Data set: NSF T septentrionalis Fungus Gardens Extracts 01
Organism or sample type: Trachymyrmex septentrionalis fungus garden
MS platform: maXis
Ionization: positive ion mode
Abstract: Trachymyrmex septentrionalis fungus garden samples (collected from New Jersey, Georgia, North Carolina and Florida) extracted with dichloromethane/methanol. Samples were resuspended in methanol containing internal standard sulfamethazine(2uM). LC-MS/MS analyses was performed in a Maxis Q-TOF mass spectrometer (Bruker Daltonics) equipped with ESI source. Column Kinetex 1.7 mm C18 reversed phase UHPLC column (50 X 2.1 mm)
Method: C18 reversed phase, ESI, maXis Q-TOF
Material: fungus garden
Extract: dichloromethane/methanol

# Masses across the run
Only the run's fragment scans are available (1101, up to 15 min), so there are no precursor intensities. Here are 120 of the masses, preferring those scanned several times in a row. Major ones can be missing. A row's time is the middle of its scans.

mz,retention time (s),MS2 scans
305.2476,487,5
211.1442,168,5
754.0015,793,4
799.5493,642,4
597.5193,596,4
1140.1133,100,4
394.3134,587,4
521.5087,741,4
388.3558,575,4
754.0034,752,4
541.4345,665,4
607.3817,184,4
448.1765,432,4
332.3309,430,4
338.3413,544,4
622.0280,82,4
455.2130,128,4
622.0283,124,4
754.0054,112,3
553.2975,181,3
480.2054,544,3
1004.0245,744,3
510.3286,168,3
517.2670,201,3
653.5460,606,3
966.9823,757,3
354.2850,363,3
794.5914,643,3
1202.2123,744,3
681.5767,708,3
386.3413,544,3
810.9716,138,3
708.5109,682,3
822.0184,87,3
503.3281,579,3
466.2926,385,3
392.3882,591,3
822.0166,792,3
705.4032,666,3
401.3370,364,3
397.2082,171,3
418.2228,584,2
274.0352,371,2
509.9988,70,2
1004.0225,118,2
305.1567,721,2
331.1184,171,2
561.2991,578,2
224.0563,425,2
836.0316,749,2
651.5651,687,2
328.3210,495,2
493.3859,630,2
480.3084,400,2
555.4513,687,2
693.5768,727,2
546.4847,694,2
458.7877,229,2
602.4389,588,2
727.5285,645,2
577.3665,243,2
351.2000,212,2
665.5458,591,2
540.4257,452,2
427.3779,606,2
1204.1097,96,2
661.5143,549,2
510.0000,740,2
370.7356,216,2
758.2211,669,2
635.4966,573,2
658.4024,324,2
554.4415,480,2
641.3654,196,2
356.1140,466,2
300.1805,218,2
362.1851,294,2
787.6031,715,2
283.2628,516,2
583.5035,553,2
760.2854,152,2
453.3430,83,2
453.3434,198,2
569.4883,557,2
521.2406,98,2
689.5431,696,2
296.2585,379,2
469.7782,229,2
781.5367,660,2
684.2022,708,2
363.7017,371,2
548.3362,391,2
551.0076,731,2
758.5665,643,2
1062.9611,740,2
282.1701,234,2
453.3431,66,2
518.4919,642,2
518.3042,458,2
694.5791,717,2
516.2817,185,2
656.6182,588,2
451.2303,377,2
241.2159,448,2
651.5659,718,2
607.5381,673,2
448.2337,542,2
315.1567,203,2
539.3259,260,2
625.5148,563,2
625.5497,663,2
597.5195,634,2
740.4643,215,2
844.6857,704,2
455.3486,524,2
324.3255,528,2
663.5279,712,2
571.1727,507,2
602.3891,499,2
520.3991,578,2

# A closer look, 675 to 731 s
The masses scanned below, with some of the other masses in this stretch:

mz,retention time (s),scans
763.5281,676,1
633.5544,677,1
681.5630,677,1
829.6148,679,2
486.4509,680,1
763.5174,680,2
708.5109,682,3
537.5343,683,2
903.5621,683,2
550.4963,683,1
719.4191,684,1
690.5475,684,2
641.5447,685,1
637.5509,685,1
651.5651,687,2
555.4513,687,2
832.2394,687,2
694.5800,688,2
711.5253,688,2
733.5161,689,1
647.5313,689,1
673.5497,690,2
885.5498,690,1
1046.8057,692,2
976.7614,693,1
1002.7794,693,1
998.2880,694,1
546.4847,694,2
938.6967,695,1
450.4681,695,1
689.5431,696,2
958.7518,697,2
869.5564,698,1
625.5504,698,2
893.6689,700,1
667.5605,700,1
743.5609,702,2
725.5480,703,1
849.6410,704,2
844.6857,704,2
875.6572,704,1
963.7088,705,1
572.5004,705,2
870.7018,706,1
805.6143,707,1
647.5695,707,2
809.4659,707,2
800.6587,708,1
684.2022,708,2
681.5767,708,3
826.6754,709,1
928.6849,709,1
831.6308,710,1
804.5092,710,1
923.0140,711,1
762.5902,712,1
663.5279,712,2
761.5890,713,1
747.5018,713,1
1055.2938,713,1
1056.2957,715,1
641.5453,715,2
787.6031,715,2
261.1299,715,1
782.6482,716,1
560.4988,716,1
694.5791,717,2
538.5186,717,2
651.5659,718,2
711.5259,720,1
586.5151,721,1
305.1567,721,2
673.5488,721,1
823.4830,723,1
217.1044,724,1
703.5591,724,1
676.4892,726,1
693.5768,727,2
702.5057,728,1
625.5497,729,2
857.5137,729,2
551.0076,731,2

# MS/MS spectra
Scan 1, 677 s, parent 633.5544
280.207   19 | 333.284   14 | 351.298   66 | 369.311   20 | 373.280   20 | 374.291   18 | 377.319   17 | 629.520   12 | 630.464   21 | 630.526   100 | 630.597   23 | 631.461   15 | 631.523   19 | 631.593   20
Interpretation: Composition C39H73N2O4+; not identified further. A better scan would help confirm this. Some main peaks are unassigned, so the spectrum may be mixed.

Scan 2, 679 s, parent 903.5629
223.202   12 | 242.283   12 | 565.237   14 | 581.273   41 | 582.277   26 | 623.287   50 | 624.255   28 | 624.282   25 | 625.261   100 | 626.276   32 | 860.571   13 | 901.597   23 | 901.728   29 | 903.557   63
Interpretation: Tentative composition C55H75N4O7+.
Peak formulas, by exact mass: m/z 242.283 C16H36N+; m/z 581.273 C34H37N4O5+; m/z 582.277 C40H38O4+•; m/z 623.287 C36H39N4O6+; m/z 624.255 C35H36N4O7+•; m/z 624.282 C37H40N2O7+•; m/z 626.276 C35H38N4O7+•; m/z 903.557 C55H75N4O7+ precursor

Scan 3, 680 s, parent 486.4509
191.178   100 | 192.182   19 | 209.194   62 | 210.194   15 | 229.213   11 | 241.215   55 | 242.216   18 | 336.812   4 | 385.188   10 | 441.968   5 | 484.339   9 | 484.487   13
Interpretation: C29H60NO4+; most likely C29H56O4 as [M+NH4]+. No structure assigned.
Peak formulas, by exact mass: m/z 191.178 C14H23+; m/z 241.215 C15H29O2+
Chance of each structure for C29H56O4 [M+NH4]+: 3-tetradecanoyloxypentadecanoic acid, CCCCCCCCCCCCCC(=O)OC(CCCCCCCCCCCC)CC(=O)O: 0.06; methyl (3R)-3-tetradecanoyloxytetradecanoate, CCCCCCCCCCCCCC(=O)OC(CCCCCCCCCCC)CC(=O)OC: 0.04; something else: 0.90

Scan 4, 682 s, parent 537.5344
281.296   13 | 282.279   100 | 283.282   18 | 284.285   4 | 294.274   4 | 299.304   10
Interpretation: Tentatively N-[2-(hexadecanoylamino)ethyl]hexadecanamide, CCCCCCCCCCCCCCCC(=O)NCCNC(=O)CCCCCCCCCCCCCCC or a related isomer (C34H68N2O2, [M+H]+).
Peak formulas, by exact mass: m/z 281.296 C18H37N2+; m/z 282.279 C18H36NO+

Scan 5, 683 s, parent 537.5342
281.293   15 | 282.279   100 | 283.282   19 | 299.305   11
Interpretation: Tentatively N-[2-(hexadecanoylamino)ethyl]hexadecanamide, CCCCCCCCCCCCCCCC(=O)NCCNC(=O)CCCCCCCCCCCCCCC or a related isomer (C34H68N2O2, [M+H]+).
Peak formulas, by exact mass: m/z 282.279 C18H36NO+; m/z 299.305 C18H39N2O+

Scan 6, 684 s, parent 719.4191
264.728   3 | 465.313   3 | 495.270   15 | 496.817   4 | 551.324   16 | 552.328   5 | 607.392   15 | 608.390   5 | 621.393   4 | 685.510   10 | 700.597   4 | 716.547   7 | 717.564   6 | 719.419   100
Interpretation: C42H52FN8O2+ fits the precursor's mass; [M+H]+ of C42H51FN8O2. Structure not assigned.
Peak formulas, by exact mass: m/z 495.270 C34H36FO2+; m/z 607.392 C38H48FN6+; m/z 719.419 C42H52FN8O2+ precursor

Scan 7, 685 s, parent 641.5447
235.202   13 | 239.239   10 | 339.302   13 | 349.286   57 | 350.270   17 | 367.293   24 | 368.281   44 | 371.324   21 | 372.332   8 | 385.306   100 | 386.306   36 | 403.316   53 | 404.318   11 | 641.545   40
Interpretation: C37H73N2O6+; most likely C37H72N2O6 as [M+H]+. No structure assigned.
Peak formulas, by exact mass: m/z 235.202 C11H27N2O3+; m/z 339.302 C20H39N2O2+; m/z 349.286 C21H37N2O2+; m/z 350.270 C21H36NO3+; m/z 367.293 C21H39N2O3+; m/z 385.306 C21H41N2O4+; m/z 403.316 C21H43N2O5+; m/z 641.545 C37H73N2O6+ precursor

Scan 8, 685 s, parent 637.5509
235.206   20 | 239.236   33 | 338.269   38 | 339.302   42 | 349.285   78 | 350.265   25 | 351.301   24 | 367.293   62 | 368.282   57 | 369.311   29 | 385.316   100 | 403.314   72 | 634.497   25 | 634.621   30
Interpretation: Tentative composition C38H73N2O5+. A better scan would help confirm this.

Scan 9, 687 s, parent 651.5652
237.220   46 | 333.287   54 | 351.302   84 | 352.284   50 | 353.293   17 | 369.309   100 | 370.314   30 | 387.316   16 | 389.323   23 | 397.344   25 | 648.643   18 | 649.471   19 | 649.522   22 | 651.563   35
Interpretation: C39H75N2O5+; most likely C39H74N2O5 as [M+H]+. No structure assigned. Class: Carboxylic acids and derivatives. A better scan would help confirm this.
Peak formulas, by exact mass: m/z 351.302 C21H39N2O2+; m/z 352.284 C21H38NO3+; m/z 369.309 C21H41N2O3+; m/z 397.344 C23H45N2O3+; m/z 651.563 C39H75N2O5+ precursor
Chance of each structure for C39H74N2O5 [M+H]+: CCCCCCCCC=CCCCCCCCC(=O)OC(CCCCCCCCCCCCC)CC(=O)NC(CCCN)C(=O)O (in silico): 0.08; CCCCCCCCC=CCCCCCCCC(=O)OC(CCCCCCCC)CCCCCCC(=O)NC(CCCN)C(=O)O: 0.07; something else: 0.85

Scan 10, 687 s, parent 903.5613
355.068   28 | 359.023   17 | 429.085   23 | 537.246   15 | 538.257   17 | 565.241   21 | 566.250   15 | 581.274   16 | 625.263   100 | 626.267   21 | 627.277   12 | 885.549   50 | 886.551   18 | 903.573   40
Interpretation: Likely siloxane background ion. A better scan would help confirm this.

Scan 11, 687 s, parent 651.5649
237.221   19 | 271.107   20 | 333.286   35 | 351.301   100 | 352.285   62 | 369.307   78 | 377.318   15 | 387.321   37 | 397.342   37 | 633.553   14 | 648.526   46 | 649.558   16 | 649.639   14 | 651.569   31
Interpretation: C39H75N2O5+; most likely C39H74N2O5 as [M+H]+. No structure assigned. A better scan would help confirm this.
Peak formulas, by exact mass: m/z 237.221 C16H29O+; m/z 351.301 C21H39N2O2+; m/z 352.285 C21H38NO3+; m/z 387.321 C21H43N2O4+; m/z 397.342 C23H45N2O3+; m/z 633.553 C39H73N2O4+; m/z 651.569 C39H75N2O5+ precursor
Chance of each structure for C39H74N2O5 [M+H]+: CCCCCCCCC=CCCCCCCCC(=O)OC(CCCCCCCCCCCCC)CC(=O)NC(CCCN)C(=O)O (in silico): 0.07; CCCCCCCCC=CCCCCCCCC(=O)OC(CCCCCCCC)CCCCCCC(=O)NC(CCCN)C(=O)O: 0.06; something else: 0.87

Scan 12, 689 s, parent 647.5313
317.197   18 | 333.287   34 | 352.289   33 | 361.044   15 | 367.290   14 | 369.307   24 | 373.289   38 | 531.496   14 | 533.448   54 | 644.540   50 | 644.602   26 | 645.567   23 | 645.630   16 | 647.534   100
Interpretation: Tentative composition C39H71N2O5+. A better scan would help confirm this.

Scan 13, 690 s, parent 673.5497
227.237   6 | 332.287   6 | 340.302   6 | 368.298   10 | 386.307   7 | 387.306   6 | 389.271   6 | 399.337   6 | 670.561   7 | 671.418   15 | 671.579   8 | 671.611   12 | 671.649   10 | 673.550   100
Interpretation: Tentative composition C39H74N2NaO5+. Another ion of the same compound would help confirm this.

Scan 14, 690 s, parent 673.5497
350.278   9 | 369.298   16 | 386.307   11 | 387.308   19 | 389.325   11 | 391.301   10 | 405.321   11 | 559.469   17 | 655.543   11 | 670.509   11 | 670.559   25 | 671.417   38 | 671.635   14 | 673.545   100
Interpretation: Tentative composition C39H74N2NaO5+. Another ion of the same compound would help confirm this.

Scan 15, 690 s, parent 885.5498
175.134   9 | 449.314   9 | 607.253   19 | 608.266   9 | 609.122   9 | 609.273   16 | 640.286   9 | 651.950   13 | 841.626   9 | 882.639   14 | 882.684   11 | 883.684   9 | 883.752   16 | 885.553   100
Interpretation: Tentative composition C55H73N4O6+.

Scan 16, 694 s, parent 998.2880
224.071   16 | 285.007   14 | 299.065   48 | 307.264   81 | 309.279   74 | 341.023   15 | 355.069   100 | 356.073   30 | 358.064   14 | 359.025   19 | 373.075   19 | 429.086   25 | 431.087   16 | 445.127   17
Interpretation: Likely siloxane background ion. A better scan would help confirm this.

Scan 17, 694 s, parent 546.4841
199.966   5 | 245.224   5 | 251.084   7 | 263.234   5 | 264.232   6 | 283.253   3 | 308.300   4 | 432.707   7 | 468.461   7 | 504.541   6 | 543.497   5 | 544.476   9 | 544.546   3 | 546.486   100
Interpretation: Composition C33H65NNaO3+; not identified further. Another ion of the same compound would help confirm this.

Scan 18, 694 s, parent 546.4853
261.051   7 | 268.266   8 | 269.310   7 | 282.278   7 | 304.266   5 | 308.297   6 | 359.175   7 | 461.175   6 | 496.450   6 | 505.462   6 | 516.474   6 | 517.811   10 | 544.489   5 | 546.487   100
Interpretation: Composition C33H65NNaO3+; not identified further. Another ion of the same compound would help confirm this.

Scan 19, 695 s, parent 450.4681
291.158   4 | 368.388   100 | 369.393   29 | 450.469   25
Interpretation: C30H60NO+; most likely C30H59NO as [M+H]+. No structure assigned. A better scan would help confirm this.
Peak formulas, by exact mass: m/z 368.388 C24H50NO+; m/z 450.469 C30H60NO+ precursor

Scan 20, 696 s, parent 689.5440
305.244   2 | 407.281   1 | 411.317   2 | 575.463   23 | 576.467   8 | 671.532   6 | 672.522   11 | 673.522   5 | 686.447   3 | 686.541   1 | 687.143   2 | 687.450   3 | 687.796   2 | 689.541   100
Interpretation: Tentative composition C39H74N2NaO6+. Another ion of the same compound would help confirm this.
Peak formulas, by exact mass: m/z 575.463 C34H64NaO5+; m/z 671.532 C39H72N2NaO5+; m/z 673.522 C39H72NNaO6+•; m/z 689.541 C39H74N2NaO6+ precursor

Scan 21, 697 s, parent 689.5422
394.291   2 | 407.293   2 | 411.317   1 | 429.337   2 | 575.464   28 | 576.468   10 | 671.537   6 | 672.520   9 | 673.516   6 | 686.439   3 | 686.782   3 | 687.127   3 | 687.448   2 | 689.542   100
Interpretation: C39H74N2NaO6+; most likely C39H74N2O6 as [M+Na]+. No structure assigned. Another ion of the same compound would help confirm this.
Peak formulas, by exact mass: m/z 394.291 C21H41NNaO4+; m/z 672.520 C39H71NNaO6+; m/z 689.542 C39H74N2NaO6+ precursor

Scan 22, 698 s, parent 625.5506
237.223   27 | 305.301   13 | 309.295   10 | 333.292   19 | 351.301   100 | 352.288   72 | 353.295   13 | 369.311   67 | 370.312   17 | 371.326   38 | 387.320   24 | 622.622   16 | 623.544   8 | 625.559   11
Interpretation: C37H73N2O5+; most likely C37H72N2O5 as [M+H]+. No structure assigned. A better scan would help confirm this.
Peak formulas, by exact mass: m/z 351.301 C21H39N2O2+; m/z 369.311 C21H41N2O3+; m/z 371.326 C21H43N2O3+; m/z 387.320 C21H43N2O4+
Chance of each structure for C37H72N2O5 [M+H]+: CCCCCCCCCCCCCCCC(=O)OC(CCCCCCCCCCCCC)CC(=O)NC(CCCN)C(=O)O: 0.15; CCCCCCCCCCCCCCCC(=O)OC(CCCCCCCC)CCCCCCC(=O)NC(CCCN)C(=O)O: 0.09; something else: 0.76

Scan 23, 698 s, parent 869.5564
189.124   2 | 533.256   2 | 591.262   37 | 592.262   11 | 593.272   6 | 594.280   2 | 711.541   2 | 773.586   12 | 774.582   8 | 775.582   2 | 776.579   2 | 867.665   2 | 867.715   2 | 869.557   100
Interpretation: Tentative composition C55H73N4O5+.
Peak formulas, by exact mass: m/z 189.124 C8H17N2O3+; m/z 591.262 C35H35N4O5+; m/z 593.272 C35H37N4O5+; m/z 869.557 C55H73N4O5+ precursor
Chance of each structure for C55H72N4O5 [M+H]+: C=CC1=C(C)c2cc3[nH]c(c4c5[nH]c(cc6nc(cc1n2)C(C)=C6CC)c(C)c5C(O)=C4C(=O)OC)C(CCC(=O)OCC=C(C)CCC=C(C)CCCC(C)CCCC(C)C)C3C: 0.09; C=Cc1c(C)c2cc3nc(c4c5[nH]c(cc6nc(cc1[nH]2)C(C)=C6CC)c(C)c5C(O)=C4C(=O)OC)C(CCC(=O)OCC=C(C)CCC=C(C)CCCC(C)CCCC(C)C)C3C: 0.08; C=CC1=C(C)c2cc3[nH]c(c4c5[nH]c(cc6nc(cc1n2)C(C)=C6C=C)c(C)c5C(O)=C4C(=O)OC)C(CCC(=O)OCC=C(C)CCCC(C)CCCC(C)CCCC(C)C)C3C: 0.06; C=CC1=C(C)c2cc3[nH]c(cc4nc(c5c6[nH]c(cc1n2)c(C)c6C(=O)C5C(=O)OC)C(CCC(=O)OCC=C(C)CCCC(C)CCCC(C)CCCC(C)C)C4C)c(C)c3C=C: 0.06; C=Cc1c(C)c2cc3nc(c4c5[nH]c(cc6nc(cc1[nH]2)C(C)=C6CC)c(C)c5C(=O)C4C(=O)OC)C(CCC(=O)OCC=C(C)CCCC(C)CCCC(C)CCCC(C)C)=C3C: 0.03; something else: 0.68

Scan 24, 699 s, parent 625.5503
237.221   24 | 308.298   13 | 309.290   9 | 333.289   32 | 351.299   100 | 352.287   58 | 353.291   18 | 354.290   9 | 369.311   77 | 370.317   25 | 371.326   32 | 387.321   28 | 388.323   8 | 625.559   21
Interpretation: Tentatively CCCCCCCCCCCCCCCC(=O)OC(CCCCCCCCCCCCC)CC(=O)NC(CCCN)C(=O)O or a related isomer (C37H72N2O5, [M+H]+). Class: Carboxylic acids and derivatives.
Peak formulas, by exact mass: m/z 237.221 C16H29O+; m/z 309.290 C19H37N2O+; m/z 333.289 C21H37N2O+; m/z 351.299 C21H39N2O2+; m/z 369.311 C21H41N2O3+; m/z 371.326 C21H43N2O3+; m/z 387.321 C21H43N2O4+
Chance of each structure for C37H72N2O5 [M+H]+: CCCCCCCCCCCCCCCC(=O)OC(CCCCCCCCCCCCC)CC(=O)NC(CCCN)C(=O)O: 0.13; CCCCCCCCCCCCCCCC(=O)OC(CCCCCCCC)CCCCCCC(=O)NC(CCCN)C(=O)O: 0.04; something else: 0.83

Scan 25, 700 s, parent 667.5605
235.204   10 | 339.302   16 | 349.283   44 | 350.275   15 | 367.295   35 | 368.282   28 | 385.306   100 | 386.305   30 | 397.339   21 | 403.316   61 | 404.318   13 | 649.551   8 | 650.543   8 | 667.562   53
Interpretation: Comes out with scan 21, and together they fit one molecule, C39H74N2O6, as [M+Na]+ there and [M+H]+ here. The ion is then C39H75N2O6+.
Peak formulas, by exact mass: m/z 235.204 C16H27O+; m/z 339.302 C20H39N2O2+; m/z 349.283 C21H37N2O2+; m/z 367.295 C21H39N2O3+; m/z 385.306 C21H41N2O4+; m/z 403.316 C21H43N2O5+; m/z 649.551 C39H73N2O5+; m/z 667.562 C39H75N2O6+ precursor

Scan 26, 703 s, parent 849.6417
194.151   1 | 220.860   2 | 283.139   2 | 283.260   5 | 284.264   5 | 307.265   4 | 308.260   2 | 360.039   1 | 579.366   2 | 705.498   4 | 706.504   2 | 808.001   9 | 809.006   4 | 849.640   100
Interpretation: Tentative composition C48H90NaO10+. Another ion of the same compound would help confirm this.

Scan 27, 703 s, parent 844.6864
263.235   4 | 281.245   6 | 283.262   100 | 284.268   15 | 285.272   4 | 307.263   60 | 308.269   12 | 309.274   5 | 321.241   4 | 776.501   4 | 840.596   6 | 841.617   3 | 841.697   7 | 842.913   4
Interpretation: Tentative composition C48H94NO10+. A better scan would help confirm this.
Peak formulas, by exact mass: m/z 283.262 C18H35O2+; m/z 307.263 C20H35O2+; m/z 321.241 C20H33O3+

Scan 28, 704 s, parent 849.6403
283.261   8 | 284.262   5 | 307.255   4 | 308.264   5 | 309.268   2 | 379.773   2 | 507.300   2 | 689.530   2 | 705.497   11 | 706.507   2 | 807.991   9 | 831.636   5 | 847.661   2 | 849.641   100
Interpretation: Tentative composition C48H90NaO10+. Another ion of the same compound would help confirm this.

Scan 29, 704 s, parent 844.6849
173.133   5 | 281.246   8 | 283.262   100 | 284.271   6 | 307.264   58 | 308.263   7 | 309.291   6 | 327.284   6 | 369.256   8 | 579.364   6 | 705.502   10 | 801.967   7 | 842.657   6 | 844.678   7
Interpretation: Tentative composition C48H94NO10+. A better scan would help confirm this.
Peak formulas, by exact mass: m/z 173.133 C13H17+; m/z 283.262 C18H35O2+; m/z 369.256 C28H33+; m/z 844.678 C48H94NO10+ precursor

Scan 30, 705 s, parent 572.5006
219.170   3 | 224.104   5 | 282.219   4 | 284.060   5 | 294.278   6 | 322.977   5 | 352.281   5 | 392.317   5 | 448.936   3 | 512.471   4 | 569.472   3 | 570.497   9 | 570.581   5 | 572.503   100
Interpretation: Composition C35H67NNaO3+; not identified further. Another ion of the same compound would help confirm this.

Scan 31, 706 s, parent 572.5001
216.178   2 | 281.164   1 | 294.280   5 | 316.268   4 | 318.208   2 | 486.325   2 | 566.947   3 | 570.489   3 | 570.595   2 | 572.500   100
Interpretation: Composition C35H67NNaO3+; not identified further. Another ion of the same compound would help confirm this.

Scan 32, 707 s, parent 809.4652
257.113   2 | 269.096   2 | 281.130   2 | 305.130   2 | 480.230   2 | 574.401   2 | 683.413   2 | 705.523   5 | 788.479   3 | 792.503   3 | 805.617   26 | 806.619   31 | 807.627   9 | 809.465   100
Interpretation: Tentative composition C41H70NaO14+. A better scan would help confirm this.

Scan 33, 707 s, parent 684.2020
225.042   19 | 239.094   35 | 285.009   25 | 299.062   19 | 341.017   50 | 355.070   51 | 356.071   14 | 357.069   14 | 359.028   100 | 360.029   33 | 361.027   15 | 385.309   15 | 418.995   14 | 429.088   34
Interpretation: Likely siloxane background ion.

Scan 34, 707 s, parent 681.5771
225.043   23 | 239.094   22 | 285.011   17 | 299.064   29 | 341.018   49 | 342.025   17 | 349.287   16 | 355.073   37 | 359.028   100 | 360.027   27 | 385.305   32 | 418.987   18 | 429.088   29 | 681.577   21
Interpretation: Tentative composition C40H77N2O6+. A better scan would help confirm this.

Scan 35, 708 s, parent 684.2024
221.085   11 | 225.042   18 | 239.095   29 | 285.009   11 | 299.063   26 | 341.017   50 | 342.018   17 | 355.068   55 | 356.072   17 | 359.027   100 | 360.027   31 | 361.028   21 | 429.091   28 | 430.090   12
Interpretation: Likely siloxane background ion.

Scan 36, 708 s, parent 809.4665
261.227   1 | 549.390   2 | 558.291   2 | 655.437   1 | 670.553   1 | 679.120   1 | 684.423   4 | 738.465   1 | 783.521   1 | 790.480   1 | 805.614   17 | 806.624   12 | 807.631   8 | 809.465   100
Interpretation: Tentative composition C41H70NaO14+. A better scan would help confirm this.

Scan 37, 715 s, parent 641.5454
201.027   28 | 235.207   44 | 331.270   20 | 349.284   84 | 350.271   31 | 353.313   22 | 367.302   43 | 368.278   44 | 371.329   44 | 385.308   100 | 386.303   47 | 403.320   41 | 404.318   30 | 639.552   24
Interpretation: Unknown.

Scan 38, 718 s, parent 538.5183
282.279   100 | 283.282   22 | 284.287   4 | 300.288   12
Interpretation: C34H68NO3+; most likely C34H67NO3 as [M+H]+. No structure assigned.
Peak formulas, by exact mass: m/z 282.279 C18H36NO+; m/z 300.288 C18H38NO2+
Chance of each structure for C34H67NO3 [M+H]+: 2-(hexadecanoylamino)ethyl hexadecanoate, CCCCCCCCCCCCCCCC(=O)NCCOC(=O)CCCCCCCCCCCCCCC: 0.25; N-hexadecanoyl-N-(2-hydroxyethyl)hexadecanamide, CCCCCCCCCCCCCCCC(=O)N(CCO)C(=O)CCCCCCCCCCCCCCC: 0.06; something else: 0.69

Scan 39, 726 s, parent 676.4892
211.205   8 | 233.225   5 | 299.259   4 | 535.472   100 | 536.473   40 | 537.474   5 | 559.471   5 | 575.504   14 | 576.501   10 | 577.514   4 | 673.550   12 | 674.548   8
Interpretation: [M+H]+ of PE 31:1, C36H70NO8P (rule-based lipid annotation). Only the total of carbons and double bonds is known.
Peak formulas, by exact mass: m/z 211.205 C14H27O+; m/z 299.259 C18H35O3+; m/z 535.472 C34H63O4+; m/z 576.501 C36H66NO4+

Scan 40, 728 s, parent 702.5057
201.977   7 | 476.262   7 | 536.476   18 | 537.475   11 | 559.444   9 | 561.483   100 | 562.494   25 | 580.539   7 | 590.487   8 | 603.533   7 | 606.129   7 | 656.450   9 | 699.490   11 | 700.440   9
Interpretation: phosphatidylethanolamine; PE 33:2; C38H72NO8P; [M+H]+. Sum composition; the individual chains are not resolved.
Peak formulas, by exact mass: m/z 562.494 C32H69NO4P+; m/z 590.487 C33H69NO5P+

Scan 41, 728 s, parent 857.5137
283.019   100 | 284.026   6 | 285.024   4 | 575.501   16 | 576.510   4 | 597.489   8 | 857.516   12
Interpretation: C43H79NaO13P+; most likely C43H79O13P as [M+Na]+. No structure assigned.
Peak formulas, by exact mass: m/z 283.019 C6H13NaO9P+; m/z 597.489 C39H65O4+; m/z 857.516 C43H79NaO13P+ precursor

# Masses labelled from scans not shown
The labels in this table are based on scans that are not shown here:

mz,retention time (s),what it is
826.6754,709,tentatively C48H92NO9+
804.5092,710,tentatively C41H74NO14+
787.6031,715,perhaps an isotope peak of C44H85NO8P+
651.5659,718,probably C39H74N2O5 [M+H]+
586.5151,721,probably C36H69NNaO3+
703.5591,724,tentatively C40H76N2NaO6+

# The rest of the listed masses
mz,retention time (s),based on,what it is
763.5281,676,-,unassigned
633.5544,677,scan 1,probably C39H73N2O4+ (the spectrum may be mixed)
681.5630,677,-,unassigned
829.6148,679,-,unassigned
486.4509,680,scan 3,probably C29H56O4 [M+NH4]+
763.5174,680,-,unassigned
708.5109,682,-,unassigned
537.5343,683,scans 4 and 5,"tentatively N-[2-(hexadecanoylamino)ethyl]hexadecanamide or an isomer, C34H68N2O2 [M+H]+, usually a lab contaminant"
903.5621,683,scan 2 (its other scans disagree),tentatively C55H75N4O7+
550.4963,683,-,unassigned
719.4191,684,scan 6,probably C42H51FN8O2 [M+H]+
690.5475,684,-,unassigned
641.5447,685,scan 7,probably C37H72N2O6 [M+H]+
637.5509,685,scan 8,tentatively C38H73N2O5+
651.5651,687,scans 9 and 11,probably C39H74N2O5 [M+H]+
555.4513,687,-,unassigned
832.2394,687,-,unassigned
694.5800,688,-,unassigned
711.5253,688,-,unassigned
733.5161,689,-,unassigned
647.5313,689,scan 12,tentatively C39H71N2O5+
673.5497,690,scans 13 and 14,tentatively C39H74N2NaO5+
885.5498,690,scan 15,tentatively C55H73N4O6+
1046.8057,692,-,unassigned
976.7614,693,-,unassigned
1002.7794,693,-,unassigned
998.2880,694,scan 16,probably a siloxane background ion
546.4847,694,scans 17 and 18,probably C33H65NNaO3+
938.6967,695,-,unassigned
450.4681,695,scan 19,probably C30H59NO [M+H]+
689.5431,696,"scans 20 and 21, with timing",probably [M+Na]+ of the molecule that gives 667.5605 (C39H74N2O6)
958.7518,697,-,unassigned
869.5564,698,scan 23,tentatively C55H73N4O5+
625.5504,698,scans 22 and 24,"tentatively CCCCCCCCCCCCCCCC(=O)OC(CCCCCCCCCCCCC)CC(=O)NC(CCCN)C(=O)O or an isomer, C37H72N2O5 [M+H]+"
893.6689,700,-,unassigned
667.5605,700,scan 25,probably C39H74N2O6 [M+H]+
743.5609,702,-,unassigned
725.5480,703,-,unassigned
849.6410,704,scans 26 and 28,tentatively C48H90NaO10+
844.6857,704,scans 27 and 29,tentatively C48H94NO10+
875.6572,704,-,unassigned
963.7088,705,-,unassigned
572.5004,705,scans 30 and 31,probably C35H67NNaO3+
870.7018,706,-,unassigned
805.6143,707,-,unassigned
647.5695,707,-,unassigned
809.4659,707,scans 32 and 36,tentatively C41H70NaO14+
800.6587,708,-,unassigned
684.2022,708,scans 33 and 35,probably a siloxane background ion
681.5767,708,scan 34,tentatively C40H77N2O6+
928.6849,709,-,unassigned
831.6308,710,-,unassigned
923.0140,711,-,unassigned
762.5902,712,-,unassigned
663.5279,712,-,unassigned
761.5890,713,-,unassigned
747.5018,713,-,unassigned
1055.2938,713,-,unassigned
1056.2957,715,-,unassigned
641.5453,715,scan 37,unassigned
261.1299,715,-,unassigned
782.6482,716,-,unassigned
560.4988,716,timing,probably [M+Na]+ of the molecule that gives 538.5186 (C34H67NO3)
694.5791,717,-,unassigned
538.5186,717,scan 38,probably C34H67NO3 [M+H]+
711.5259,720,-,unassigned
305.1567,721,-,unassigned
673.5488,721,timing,probably [M+Na]+ of the molecule that gives 651.5659 (C39H74N2O5)
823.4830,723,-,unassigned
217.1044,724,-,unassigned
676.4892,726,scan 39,"PE 31:1, C36H70NO8P [M+H]+"
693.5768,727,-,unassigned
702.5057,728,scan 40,"PE 33:2, C38H72NO8P [M+H]+"
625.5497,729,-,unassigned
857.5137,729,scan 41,probably C43H79O13P [M+Na]+
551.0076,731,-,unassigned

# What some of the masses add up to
- At 700 s, 2 masses probably come from one molecule, C39H74N2O6: 667.5605 [M+H]+ and 689.5431 [M+Na]+.
- At 717 s, 2 masses probably come from one molecule, C34H67NO3: 538.5186 [M+H]+ and 560.4988 [M+Na]+.
- At 718 s, 2 masses probably come from one molecule, C39H74N2O5: 651.5659 [M+H]+ and 673.5488 [M+Na]+.